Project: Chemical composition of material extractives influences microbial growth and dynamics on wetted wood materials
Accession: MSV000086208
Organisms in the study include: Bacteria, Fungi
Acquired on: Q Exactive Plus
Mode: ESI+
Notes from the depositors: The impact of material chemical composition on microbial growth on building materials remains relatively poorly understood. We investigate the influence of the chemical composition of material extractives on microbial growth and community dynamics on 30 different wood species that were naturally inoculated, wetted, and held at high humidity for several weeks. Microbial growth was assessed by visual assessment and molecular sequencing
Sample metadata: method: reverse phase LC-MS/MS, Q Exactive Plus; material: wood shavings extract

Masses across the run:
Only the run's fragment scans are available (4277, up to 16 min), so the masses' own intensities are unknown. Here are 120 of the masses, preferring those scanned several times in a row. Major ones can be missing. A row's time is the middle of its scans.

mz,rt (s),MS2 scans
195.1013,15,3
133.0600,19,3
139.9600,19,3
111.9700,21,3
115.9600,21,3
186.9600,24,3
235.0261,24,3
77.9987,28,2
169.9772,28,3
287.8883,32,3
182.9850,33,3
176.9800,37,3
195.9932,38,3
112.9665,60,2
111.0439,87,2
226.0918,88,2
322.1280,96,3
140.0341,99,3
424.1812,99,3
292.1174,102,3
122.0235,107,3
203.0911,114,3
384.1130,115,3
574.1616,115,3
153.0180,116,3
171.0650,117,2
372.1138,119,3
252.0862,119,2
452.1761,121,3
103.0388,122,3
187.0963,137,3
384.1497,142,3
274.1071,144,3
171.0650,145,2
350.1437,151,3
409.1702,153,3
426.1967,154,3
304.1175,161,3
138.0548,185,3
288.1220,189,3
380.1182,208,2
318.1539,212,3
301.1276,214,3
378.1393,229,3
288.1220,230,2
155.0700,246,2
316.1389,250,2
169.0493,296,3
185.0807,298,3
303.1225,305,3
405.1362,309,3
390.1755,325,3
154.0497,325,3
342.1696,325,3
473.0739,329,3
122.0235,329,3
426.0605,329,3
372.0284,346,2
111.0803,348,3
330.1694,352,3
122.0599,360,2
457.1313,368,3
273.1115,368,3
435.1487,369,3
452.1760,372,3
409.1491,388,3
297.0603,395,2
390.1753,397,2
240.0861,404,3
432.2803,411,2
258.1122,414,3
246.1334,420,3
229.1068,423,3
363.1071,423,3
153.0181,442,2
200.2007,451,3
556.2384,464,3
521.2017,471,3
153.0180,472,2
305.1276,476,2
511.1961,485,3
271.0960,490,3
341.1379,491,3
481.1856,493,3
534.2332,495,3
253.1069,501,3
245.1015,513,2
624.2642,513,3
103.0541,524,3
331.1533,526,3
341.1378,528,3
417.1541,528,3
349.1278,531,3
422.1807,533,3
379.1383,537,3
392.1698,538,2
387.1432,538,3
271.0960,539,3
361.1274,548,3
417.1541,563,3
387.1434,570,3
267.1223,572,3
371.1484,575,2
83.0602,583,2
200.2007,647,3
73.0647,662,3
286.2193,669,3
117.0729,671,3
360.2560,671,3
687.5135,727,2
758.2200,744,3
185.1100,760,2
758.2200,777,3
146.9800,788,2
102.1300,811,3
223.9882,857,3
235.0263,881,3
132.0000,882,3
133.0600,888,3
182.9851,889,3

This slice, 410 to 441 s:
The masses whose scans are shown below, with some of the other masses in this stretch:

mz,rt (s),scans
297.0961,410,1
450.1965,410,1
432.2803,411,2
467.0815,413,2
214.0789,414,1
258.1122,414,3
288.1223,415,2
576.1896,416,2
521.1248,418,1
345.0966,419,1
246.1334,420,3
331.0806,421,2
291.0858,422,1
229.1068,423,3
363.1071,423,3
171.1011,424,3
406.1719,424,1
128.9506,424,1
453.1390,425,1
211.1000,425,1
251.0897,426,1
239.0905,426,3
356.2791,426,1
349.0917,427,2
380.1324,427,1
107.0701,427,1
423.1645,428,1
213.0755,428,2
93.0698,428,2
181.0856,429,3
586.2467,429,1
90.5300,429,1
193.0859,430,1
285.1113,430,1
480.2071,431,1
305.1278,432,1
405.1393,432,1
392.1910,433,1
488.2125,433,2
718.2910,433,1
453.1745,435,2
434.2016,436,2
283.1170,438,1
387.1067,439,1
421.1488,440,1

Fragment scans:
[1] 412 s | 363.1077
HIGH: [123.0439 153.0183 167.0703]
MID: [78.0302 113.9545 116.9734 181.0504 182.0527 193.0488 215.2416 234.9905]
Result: C18H19O8+; most likely C18H18O8 as [M+H]+. No structure assigned. (p = 0.91).
Fragment ions:
  193.0488 C10H9O4+
  167.0703 C9H11O3+
  153.0183 C7H5O4+
  123.0439 C7H7O2+

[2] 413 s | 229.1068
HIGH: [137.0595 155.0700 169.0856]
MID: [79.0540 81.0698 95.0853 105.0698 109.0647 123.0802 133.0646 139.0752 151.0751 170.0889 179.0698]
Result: C11H17O5+; most likely C11H16O5 as [M+H]+. No structure assigned. (p = 0.98).
Fragment ions:
  179.0698 C10H11O3+
  169.0856 C9H13O3+ (C2H4O2 lost)
  155.0700 C8H11O3+ (C3H6O2 lost)
  151.0751 C9H11O2+ (C2H6O3 lost)
  139.0752 C8H11O2+ (C3H6O3 lost)
  137.0595 C8H9O2+ (C3H8O3 lost)
  133.0646 C9H9O+
  123.0802 C8H11O+
  109.0647 C7H9O+
  105.0698 C8H9+
  95.0853 C7H11+
  81.0698 C6H9+
  79.0540 C6H7+

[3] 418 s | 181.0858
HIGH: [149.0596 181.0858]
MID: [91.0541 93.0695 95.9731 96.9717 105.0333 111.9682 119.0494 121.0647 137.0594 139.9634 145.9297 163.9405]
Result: The ion is C10H13O3+. (p = 0.99).
Fragment ions:
  181.0858 precursor
  149.0596 C9H9O2+ (CH4O lost)
  137.0594 C8H9O2+ (C2H4O lost)
  121.0647 C8H9O+ (C2H4O2 lost)
  119.0494 C8H7O+ (C2H6O2 lost)
  105.0333 C7H5O+ (C3H8O2 lost)
  93.0695 C7H9+ (C3H4O3 lost)
  91.0541 C7H7+ (C3H6O3 lost)

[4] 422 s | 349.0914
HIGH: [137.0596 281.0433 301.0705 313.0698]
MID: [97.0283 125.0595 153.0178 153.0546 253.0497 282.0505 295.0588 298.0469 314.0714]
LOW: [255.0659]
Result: C17H17O8+; most likely C17H16O8 as [M+H]+. No structure assigned. (p = 0.99).
Fragment ions:
  313.0698 C17H13O6+ (2 H2O lost)
  301.0705 C16H13O6+ (CH4O2 lost)
  295.0588 C17H11O5+ (3 H2O lost)
  281.0433 C16H9O5+
  255.0659 C15H11O4+ (C2H6O4 lost)
  253.0497 C15H9O4+
  153.0546 C8H9O3+
  153.0178 C7H5O4+
  137.0596 C8H9O2+
  125.0595 C7H9O2+
  97.0283 C5H5O2+

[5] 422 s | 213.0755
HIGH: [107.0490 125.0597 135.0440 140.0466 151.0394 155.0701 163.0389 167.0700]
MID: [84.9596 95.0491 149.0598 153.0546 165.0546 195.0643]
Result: C10H13O5+; most likely C10H12O5 as [M+H]+. No structure assigned. (p = 0.98).
Ranked candidates for C10H12O5 [M+H]+:
  Danielone, COc1cc(C(=O)CO)cc(OC)c1O 34%
  something else 66%
Fragment ions:
  195.0643 C10H11O4+ (H2O lost)
  167.0700 C9H11O3+ (CH2O2 lost)
  165.0546 C9H9O3+ (CH4O2 lost)
  163.0389 C9H7O3+
  155.0701 C8H11O3+ (C2H2O2 lost)
  153.0546 C8H9O3+ (C2H4O2 lost)
  151.0394 C8H7O3+ (C2H6O2 lost)
  149.0598 C9H9O2+ (CH2O2 + H2O lost)
  140.0466 C7H8O3+•
  135.0440 C8H7O2+ (C2H6O3 lost)
  125.0597 C7H9O2+ (C3H4O3 lost)
  107.0490 C7H7O+
  95.0491 C6H7O+

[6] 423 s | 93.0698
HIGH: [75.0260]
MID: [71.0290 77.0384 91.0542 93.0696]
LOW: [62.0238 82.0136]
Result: The ion is C7H9+. May be an in-source fragment. Much of the strong signal is not assigned to this ion.

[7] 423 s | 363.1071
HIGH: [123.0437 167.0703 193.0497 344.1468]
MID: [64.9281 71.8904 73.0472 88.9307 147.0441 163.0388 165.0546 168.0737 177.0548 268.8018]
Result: The ion is C18H19O8+. (p = 1.00).
Fragment ions:
  193.0497 C10H9O4+
  177.0548 C10H9O3+
  167.0703 C9H11O3+
  165.0546 C9H9O3+
  163.0388 C9H7O3+
  147.0441 C9H7O2+
  123.0437 C7H7O2+

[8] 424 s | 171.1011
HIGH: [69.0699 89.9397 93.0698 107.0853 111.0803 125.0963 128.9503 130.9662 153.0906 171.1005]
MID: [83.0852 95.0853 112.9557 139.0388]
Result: C9H15O3+; most likely C9H14O3 as [M+H]+. No structure assigned. (p = 0.74).
Fragment ions:
  171.1005 precursor
  153.0906 C9H13O2+ (H2O lost)
  125.0963 C8H13O+ (CH2O2 lost)
  111.0803 C7H11O+ (C2H4O2 lost)
  107.0853 C8H11+ (CH2O2 + H2O lost)
  95.0853 C7H11+ (C2H4O3 lost)
  93.0698 C7H9+ (C2H6O3 lost)
  83.0852 C6H11+ (C3H4O3 lost)
  69.0699 C5H9+

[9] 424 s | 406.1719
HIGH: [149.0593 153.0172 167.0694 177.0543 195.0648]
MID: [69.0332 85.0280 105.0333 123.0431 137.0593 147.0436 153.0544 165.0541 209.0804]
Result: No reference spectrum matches. Formula: undetermined. Fragments with one fitting formula: 153.0544 C8H9O3+, 85.0280 C4H5O2+, 69.0332 C4H5O+.

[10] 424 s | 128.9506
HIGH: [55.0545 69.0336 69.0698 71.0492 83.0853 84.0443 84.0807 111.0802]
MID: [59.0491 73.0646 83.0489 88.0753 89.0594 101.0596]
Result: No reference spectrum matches. Formula: undetermined.

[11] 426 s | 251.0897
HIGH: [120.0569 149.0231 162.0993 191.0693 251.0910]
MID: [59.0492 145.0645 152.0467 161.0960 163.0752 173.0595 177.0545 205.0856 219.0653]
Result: This mass peaks at the same time as that of scan 2, and the two masses fit one molecule, C11H16O5, as [M+H]+ there and [M+Na]+ here. That would make the ion C11H16NaO5+.
Fragment ions:
  251.0910 precursor
  191.0693 C11H11O3+
  177.0545 C10H9O3+
  173.0595 C11H9O2+
  163.0752 C10H11O2+
  149.0231 C8H5O3+
  145.0645 C10H9O+
  120.0569 C8H8O+•
  59.0492 C3H7O+

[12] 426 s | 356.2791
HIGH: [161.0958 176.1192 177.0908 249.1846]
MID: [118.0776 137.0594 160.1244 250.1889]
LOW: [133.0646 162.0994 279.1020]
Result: Tentatively 1,4-bis(2-tert-butylperoxypropan-2-yl)benzene, CC(C)(C)OOC(C)(C)c1ccc(C(C)(C)OOC(C)(C)C)cc1 (C20H34O4, [M+NH4]+). (p = 0.57).
Ranked candidates for C20H34O4 [M+NH4]+:
  1,4-bis(2-tert-butylperoxypropan-2-yl)benzene, CC(C)(C)OOC(C)(C)c1ccc(C(C)(C)OOC(C)(C)C)cc1 57%
  something else 43%
Fragment ions:
  177.0908 C11H13O2+
  176.1192 C12H16O+•
  161.0958 C11H13O+
  137.0594 C8H9O2+
  118.0776 C9H10+•

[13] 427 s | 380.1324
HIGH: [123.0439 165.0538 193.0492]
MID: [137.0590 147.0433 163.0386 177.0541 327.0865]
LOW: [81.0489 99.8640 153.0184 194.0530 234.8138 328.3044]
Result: This mass peaks at the same time as that of scan 1, and the two masses fit one molecule, C18H18O8, as [M+H]+ there and [M+NH4]+ here. From this scan alone: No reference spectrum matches. Formula: undetermined. Neutral losses: C8H13NO5 to 177.0541. Fragments with one fitting formula: 123.0439 C7H7O2+.

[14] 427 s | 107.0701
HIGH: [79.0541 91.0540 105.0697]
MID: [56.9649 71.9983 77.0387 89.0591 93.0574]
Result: The ion is C4H11O3+. Much of the strong signal is not assigned to this ion.

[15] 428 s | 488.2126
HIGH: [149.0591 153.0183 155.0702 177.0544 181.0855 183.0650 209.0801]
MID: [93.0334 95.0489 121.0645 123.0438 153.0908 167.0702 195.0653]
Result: C22H34NO11+; most likely C22H30O11 as [M+NH4]+. No structure assigned. (p = 0.94).
Ranked candidates for C22H30O11 [M+NH4]+:
  COc1cc(C(O)C(CO)Oc2c(OC)cc(C(O)C(O)CO)cc2OC)cc(OC)c1O (in silico) 16%
  something else 84%
Fragment ions:
  209.0801 C11H13O4+
  195.0653 C10H11O4+
  183.0650 C9H11O4+
  181.0855 C10H13O3+
  177.0544 C10H9O3+
  167.0702 C9H11O3+
  155.0702 C8H11O3+
  153.0908 C9H13O2+
  153.0183 C7H5O4+
  149.0591 C9H9O2+
  123.0438 C7H7O2+
  121.0645 C8H9O+
  95.0489 C6H7O+
  93.0334 C6H5O+

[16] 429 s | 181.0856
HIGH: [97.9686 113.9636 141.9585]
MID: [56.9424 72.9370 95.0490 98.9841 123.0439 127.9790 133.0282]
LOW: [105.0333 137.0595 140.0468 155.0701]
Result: The ion is C10H13O3+. Much of the strong signal is not assigned to this ion.

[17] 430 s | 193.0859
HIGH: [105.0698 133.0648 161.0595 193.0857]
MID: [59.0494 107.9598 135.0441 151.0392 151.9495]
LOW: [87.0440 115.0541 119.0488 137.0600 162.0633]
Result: The ion is C11H13O3+. (p = 1.00). Class: Phenols.
Fragment ions:
  193.0857 precursor
  161.0595 C10H9O2+ (CH4O lost)
  151.0392 C8H7O3+ (C3H6 lost)
  135.0441 C8H7O2+ (C3H6O lost)
  133.0648 C9H9O+ (C2H4O2 lost)
  105.0698 C8H9+ (C3H4O3 lost)
  59.0494 C3H7O+

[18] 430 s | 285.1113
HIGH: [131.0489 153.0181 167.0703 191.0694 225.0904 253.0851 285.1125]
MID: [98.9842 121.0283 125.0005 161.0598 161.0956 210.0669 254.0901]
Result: The ion is C17H17O4+. (p = 1.00).
Fragment ions:
  285.1125 precursor
  253.0851 C16H13O3+ (CH4O lost)
  225.0904 C15H13O2+ (C2H4O2 lost)
  210.0669 C14H10O2+•
  191.0694 C11H11O3+ (C6H6O lost)
  167.0703 C9H11O3+
  161.0956 C11H13O+
  161.0598 C10H9O2+
  153.0181 C7H5O4+
  131.0489 C9H7O+
  121.0283 C7H5O2+

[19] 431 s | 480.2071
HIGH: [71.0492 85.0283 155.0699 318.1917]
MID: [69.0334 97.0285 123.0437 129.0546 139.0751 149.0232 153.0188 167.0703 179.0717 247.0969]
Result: The ion is C20H34NO12+. (p = 0.99). Class: Organooxygen compounds.
Fragment ions:
  318.1917 C15H28NO6+
  247.0969 C14H15O4+
  167.0703 C9H11O3+
  155.0699 C8H11O3+
  153.0188 C7H5O4+
  149.0232 C8H5O3+
  139.0751 C8H11O2+
  129.0546 C6H9O3+
  123.0437 C7H7O2+
  97.0285 C5H5O2+
  85.0283 C4H5O2+
  71.0492 C4H7O+
  69.0334 C4H5O+

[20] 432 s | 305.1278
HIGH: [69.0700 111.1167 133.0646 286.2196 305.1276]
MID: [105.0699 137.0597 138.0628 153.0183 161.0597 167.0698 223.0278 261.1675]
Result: Ion formula probably C19H17N2O2+. (p = 0.64).
Fragment ions:
  305.1276 precursor
  161.0597 C10H9O2+
  137.0597 C8H9O2+
  133.0646 C9H9O+
  105.0699 C8H9+
  69.0700 C5H9+

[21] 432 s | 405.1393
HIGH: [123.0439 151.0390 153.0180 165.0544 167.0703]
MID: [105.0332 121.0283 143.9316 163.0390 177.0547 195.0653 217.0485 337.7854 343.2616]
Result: Formula only (level 4): C17H24O11, [M+H]+.
Fragment ions:
  217.0485 C12H9O4+
  195.0653 C10H11O4+
  177.0547 C10H9O3+
  167.0703 C9H11O3+
  165.0544 C9H9O3+
  163.0390 C9H7O3+
  153.0180 C7H5O4+
  151.0390 C8H7O3+
  123.0439 C7H7O2+
  121.0283 C7H5O2+
  105.0332 C7H5O+

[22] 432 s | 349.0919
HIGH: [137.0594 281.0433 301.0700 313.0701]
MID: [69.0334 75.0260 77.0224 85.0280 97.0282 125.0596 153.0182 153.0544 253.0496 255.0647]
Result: C17H17O8+; most likely C17H16O8 as [M+H]+. No structure assigned. (p = 0.96).
Fragment ions:
  313.0701 C17H13O6+ (2 H2O lost)
  301.0700 C16H13O6+ (CH4O2 lost)
  281.0433 C16H9O5+
  255.0647 C15H11O4+ (C2H6O4 lost)
  253.0496 C15H9O4+
  153.0544 C8H9O3+
  153.0182 C7H5O4+
  137.0594 C8H9O2+
  125.0596 C7H9O2+
  97.0282 C5H5O2+
  85.0280 C4H5O2+
  77.0224 C2H5O3+
  69.0334 C4H5O+

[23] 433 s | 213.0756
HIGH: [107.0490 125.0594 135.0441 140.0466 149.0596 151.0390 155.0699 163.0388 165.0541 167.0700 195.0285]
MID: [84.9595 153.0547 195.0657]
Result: C10H13O5+; most likely C10H12O5 as [M+H]+. No structure assigned. (p = 0.97).
Ranked candidates for C10H12O5 [M+H]+:
  Danielone, COc1cc(C(=O)CO)cc(OC)c1O 34%
  something else 66%
Fragment ions:
  195.0657 C10H11O4+ (H2O lost)
  167.0700 C9H11O3+ (CH2O2 lost)
  165.0541 C9H9O3+ (CH4O2 lost)
  163.0388 C9H7O3+
  155.0699 C8H11O3+ (C2H2O2 lost)
  153.0547 C8H9O3+ (C2H4O2 lost)
  151.0390 C8H7O3+ (C2H6O2 lost)
  149.0596 C9H9O2+ (CH2O2 + H2O lost)
  140.0466 C7H8O3+•
  135.0441 C8H7O2+ (C2H6O3 lost)
  125.0594 C7H9O2+ (C3H4O3 lost)
  107.0490 C7H7O+

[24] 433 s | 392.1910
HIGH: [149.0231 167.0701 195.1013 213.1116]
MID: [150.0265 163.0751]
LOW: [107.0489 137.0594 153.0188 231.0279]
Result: Tentatively Dihydrosyringin, COc1cc(CCCO)cc(OC)c1OC1OC(CO)C(O)C(O)C1O or a related isomer (C17H26O9, [M+NH4]+). (p = 0.52).
Ranked candidates for C17H26O9 [M+NH4]+:
  Dihydrosyringin, COc1cc(CCCO)cc(OC)c1OC1OC(CO)C(O)C(O)C1O 34%
  something else 66%
Fragment ions:
  213.1116 C11H17O4+
  195.1013 C11H15O3+
  167.0701 C9H11O3+
  163.0751 C10H11O2+
  149.0231 C8H5O3+
  137.0594 C8H9O2+
  107.0489 C7H7O+

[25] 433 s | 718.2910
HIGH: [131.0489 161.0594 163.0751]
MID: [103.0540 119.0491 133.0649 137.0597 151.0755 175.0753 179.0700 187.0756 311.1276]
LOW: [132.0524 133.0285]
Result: C32H48NO17+; most likely C32H44O17 as [M+NH4]+. No structure assigned. (p = 0.99).
Ranked candidates for C32H44O17 [M+NH4]+:
  COc1cc(C=CCOC2OC(CO)C(O)C(O)C2O)ccc1OC(CO)C(O)c1ccc(OC2OC(CO)C(O)C(O)C2O)c(OC)c1 14%
  COc1cc(C=CCO)ccc1OC(CO)C(OC1OC(CO)C(O)C(O)C1O)c1ccc(OC2OC(CO)C(O)C(O)C2O)c(OC)c1 (in silico) 3%
  something else 83%
Fragment ions:
  311.1276 C19H19O4+
  187.0756 C12H11O2+
  179.0700 C10H11O3+
  175.0753 C11H11O2+
  163.0751 C10H11O2+
  161.0594 C10H9O2+
  151.0755 C9H11O2+
  137.0597 C8H9O2+
  133.0649 C9H9O+
  131.0489 C9H7O+
  119.0491 C8H7O+
  103.0540 C8H7+

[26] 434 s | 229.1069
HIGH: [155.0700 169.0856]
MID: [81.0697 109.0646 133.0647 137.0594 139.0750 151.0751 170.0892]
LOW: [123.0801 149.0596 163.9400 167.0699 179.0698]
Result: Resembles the [M+H]+ spectrum of 1-(2-hydroxy-4,6-dimethoxyphenyl)-2-methoxyethan-1-one (COCC(=O)c1c(O)cc(OC)cc1OC, m/z 227.0914); the precursor differs by +H2. That gives C11H16O5 ([M+H]+). Treat the relationship as a lead only.
Fragment ions:
  169.0856 C9H13O3+ (C2H4O2 lost)
  167.0699 C9H11O3+ (C2H6O2 lost)
  155.0700 C8H11O3+ (C3H6O2 lost)
  151.0751 C9H11O2+ (C2H6O3 lost)
  139.0750 C8H11O2+ (C3H6O3 lost)
  137.0594 C8H9O2+ (C3H8O3 lost)
  123.0801 C8H11O+
  109.0646 C7H9O+
  81.0697 C6H9+

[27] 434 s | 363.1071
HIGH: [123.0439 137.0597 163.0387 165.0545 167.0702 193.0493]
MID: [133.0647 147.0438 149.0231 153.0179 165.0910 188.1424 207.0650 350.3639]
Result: The ion is C18H19O8+. (p = 1.00).
Fragment ions:
  207.0650 C11H11O4+
  193.0493 C10H9O4+
  167.0702 C9H11O3+
  165.0910 C10H13O2+
  165.0545 C9H9O3+
  163.0387 C9H7O3+
  153.0179 C7H5O4+
  149.0231 C8H5O3+
  147.0438 C9H7O2+
  137.0597 C8H9O2+
  133.0647 C9H9O+
  123.0439 C7H7O2+

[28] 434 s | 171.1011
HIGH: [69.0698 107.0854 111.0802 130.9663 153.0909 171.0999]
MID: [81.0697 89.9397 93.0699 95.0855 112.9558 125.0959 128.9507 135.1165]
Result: C9H15O3+; most likely C9H14O3 as [M+H]+. No structure assigned. (p = 0.74).
Fragment ions:
  171.0999 precursor
  153.0909 C9H13O2+ (H2O lost)
  125.0959 C8H13O+ (CH2O2 lost)
  111.0802 C7H11O+ (C2H4O2 lost)
  107.0854 C8H11+ (CH2O2 + H2O lost)
  95.0855 C7H11+ (C2H4O3 lost)
  93.0699 C7H9+ (C2H6O3 lost)
  81.0697 C6H9+ (C3H6O3 lost)
  69.0698 C5H9+

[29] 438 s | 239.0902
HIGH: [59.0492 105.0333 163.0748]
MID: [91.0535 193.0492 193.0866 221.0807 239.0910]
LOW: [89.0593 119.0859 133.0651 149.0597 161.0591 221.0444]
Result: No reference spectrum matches. Ranked ion formulas (unconfirmed): C7H16ClN4O3+, score 0.12. Neutral losses: H2O to 221.0807. Fragments with one fitting formula: 59.0492 C3H7O+.

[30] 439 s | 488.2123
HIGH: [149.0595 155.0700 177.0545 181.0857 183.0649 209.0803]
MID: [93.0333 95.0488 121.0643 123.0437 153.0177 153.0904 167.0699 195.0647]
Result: C22H34NO11+; most likely C22H30O11 as [M+NH4]+. No structure assigned. (p = 0.94).
Ranked candidates for C22H30O11 [M+NH4]+:
  COc1cc(C(O)C(CO)Oc2c(OC)cc(C(O)C(O)CO)cc2OC)cc(OC)c1O (in silico) 16%
  something else 84%
Fragment ions:
  209.0803 C11H13O4+
  195.0647 C10H11O4+
  183.0649 C9H11O4+
  181.0857 C10H13O3+
  177.0545 C10H9O3+
  167.0699 C9H11O3+
  155.0700 C8H11O3+
  153.0904 C9H13O2+
  153.0177 C7H5O4+
  149.0595 C9H9O2+
  123.0437 C7H7O2+
  121.0643 C8H9O+
  95.0488 C6H7O+
  93.0333 C6H5O+

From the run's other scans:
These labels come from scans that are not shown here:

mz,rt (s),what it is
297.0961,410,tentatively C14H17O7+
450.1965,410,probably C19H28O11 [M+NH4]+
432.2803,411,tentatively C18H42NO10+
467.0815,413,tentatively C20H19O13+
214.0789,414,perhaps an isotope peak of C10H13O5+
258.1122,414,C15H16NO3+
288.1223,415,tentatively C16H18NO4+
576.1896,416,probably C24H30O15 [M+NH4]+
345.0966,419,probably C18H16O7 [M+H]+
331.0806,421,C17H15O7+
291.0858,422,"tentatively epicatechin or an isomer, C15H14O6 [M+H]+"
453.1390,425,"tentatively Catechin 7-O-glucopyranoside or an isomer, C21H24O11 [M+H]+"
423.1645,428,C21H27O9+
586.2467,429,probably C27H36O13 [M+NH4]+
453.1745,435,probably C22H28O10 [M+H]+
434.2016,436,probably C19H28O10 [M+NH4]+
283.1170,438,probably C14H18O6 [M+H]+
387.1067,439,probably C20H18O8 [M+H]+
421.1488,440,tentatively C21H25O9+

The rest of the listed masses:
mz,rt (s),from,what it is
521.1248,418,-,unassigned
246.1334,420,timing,probably [M+NH4]+ of the molecule that gives 229.1068 (C11H16O5)
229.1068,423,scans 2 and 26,probably C11H16O5 [M+H]+
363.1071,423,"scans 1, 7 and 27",probably C18H18O8 [M+H]+
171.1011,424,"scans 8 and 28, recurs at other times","probably C9H14O3 [M+H]+ (perhaps background, or a peak's tail)"
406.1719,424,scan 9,unassigned
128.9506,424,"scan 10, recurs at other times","unassigned (perhaps background, or a peak's tail)"
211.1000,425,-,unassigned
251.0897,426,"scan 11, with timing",probably [M+Na]+ of the molecule that gives 229.1068 (C11H16O5)
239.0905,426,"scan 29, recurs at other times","unassigned (perhaps background, or a peak's tail)"
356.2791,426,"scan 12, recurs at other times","tentatively 1,4-bis(2-tert-butylperoxypropan-2-yl)benzene, C20H34O4 [M+NH4]+, usually a lab contaminant (perhaps background, or a peak's tail)"
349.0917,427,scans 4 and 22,probably C17H16O8 [M+H]+
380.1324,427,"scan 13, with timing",probably [M+NH4]+ of the molecule that gives 363.1071 (C18H18O8)
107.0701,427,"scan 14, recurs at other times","probably C4H11O3+ (the spectrum may be mixed) (perhaps background, or a peak's tail)"
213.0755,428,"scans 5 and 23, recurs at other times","probably C10H12O5 [M+H]+ (perhaps background, or a peak's tail)"
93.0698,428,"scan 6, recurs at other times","probably C7H9+ (the spectrum may be mixed) (perhaps background, or a peak's tail)"
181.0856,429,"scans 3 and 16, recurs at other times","C10H13O3+ (perhaps background, or a peak's tail)"
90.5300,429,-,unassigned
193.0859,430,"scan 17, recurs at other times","C11H13O3+ (perhaps background, or a peak's tail)"
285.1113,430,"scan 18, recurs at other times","C17H17O4+ (perhaps background, or a peak's tail)"
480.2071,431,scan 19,C20H34NO12+
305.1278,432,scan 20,tentatively C19H17N2O2+
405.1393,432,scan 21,probably C17H24O11 [M+H]+
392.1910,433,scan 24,"tentatively Dihydrosyringin or an isomer, C17H26O9 [M+NH4]+"
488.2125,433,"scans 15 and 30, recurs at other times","probably C22H30O11 [M+NH4]+ (perhaps background, or a peak's tail)"
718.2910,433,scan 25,probably C32H44O17 [M+NH4]+

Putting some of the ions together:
- At 423 s, 3 masses probably come from one molecule, C11H16O5: 229.1068 [M+H]+, 251.0897 [M+Na]+ and 246.1334 [M+NH4]+.
- At 423 s, 2 masses probably come from one molecule, C18H18O8: 363.1071 [M+H]+ and 380.1324 [M+NH4]+.